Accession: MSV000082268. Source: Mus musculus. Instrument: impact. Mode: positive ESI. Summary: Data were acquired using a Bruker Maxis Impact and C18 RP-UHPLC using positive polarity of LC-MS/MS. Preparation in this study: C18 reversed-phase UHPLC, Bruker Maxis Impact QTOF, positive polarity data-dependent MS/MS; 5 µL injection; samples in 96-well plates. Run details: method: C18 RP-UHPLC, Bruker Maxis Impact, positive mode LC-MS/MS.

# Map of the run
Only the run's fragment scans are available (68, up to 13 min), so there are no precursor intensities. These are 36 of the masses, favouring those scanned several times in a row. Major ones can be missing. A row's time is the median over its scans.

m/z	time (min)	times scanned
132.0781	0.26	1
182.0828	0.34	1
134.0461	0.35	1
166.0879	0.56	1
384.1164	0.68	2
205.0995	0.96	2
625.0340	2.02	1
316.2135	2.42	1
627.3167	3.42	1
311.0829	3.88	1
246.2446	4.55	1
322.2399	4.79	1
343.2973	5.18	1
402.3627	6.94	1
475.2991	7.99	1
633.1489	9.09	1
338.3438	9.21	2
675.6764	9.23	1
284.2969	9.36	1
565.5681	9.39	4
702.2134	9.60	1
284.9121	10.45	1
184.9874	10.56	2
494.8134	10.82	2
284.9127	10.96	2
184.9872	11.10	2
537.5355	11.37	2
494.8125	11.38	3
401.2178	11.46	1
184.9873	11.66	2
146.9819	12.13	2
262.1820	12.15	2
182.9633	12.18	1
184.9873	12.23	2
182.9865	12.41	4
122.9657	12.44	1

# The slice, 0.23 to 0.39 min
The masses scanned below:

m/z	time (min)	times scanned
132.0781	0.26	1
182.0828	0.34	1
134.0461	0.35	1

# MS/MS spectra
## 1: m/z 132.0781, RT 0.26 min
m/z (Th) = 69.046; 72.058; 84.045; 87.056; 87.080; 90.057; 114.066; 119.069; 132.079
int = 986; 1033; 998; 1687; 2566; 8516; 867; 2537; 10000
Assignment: [M+H]+ of C4H9N3O2, probably Creatine, CN(CC(=O)O)C(=N)N. (p = 0.82). Likely class: Carboxylic acids and derivatives.
Annotated peaks: 132.079 C4H10N3O2+ precursor; 114.066 C4H8N3O+ (H2O lost); 90.057 C3H8NO2+ (CH2N2 lost); 87.056 C3H7N2O+ (CH3NO lost); 69.046 C3H5N2+ (CH5NO2 lost)
Ranked candidates for C4H9N3O2 [M+H]+: 0.82 Creatine, CN(CC(=O)O)C(=N)N; 0.18 other

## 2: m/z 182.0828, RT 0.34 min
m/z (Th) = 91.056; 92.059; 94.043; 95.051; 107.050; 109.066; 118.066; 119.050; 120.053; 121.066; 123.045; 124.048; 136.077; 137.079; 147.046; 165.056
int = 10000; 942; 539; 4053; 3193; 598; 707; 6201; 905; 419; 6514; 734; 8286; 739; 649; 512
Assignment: [M+H]+ of C9H11NO3, probably Tyrosine, NC(Cc1ccc(O)cc1)C(=O)O. (p = 0.90).
Annotated peaks: 165.056 C9H9O3+ (NH3 lost); 147.046 C9H7O2+ (H2O + NH3 lost); 136.077 C8H10NO+ tyrosine immonium; 123.045 C7H7O2+ (C2H5NO lost); 121.066 C8H9O+ (CH3NO2 lost); 119.050 C8H7O+ (CH5NO2 lost); 118.066 C8H8N+ (CH2O2 + H2O lost); 109.066 C7H9O+ (*Cc1ccc(O)cc1); 107.050 C7H7O+ hydroxybenzyl; 95.051 C6H7O+ (*c1ccc(O)cc1); 91.056 C7H7+ benzyl/tropylium
Ranked candidates for C9H11NO3 [M+H]+: 0.90 Tyrosine, NC(Cc1ccc(O)cc1)C(=O)O; 0.10 other

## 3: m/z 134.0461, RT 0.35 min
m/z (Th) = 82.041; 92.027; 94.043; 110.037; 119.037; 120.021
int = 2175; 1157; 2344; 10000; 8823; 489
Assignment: The ion is C5H4N5+. Another ion of the same compound would help confirm this. Some main peaks are unassigned, so the spectrum may be mixed.

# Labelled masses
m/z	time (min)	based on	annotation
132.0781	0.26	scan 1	likely Creatine, C4H9N3O2 [M+H]+
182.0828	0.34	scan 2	likely Tyrosine, C9H11NO3 [M+H]+
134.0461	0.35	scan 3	probably C5H4N5+ (the spectrum may be mixed)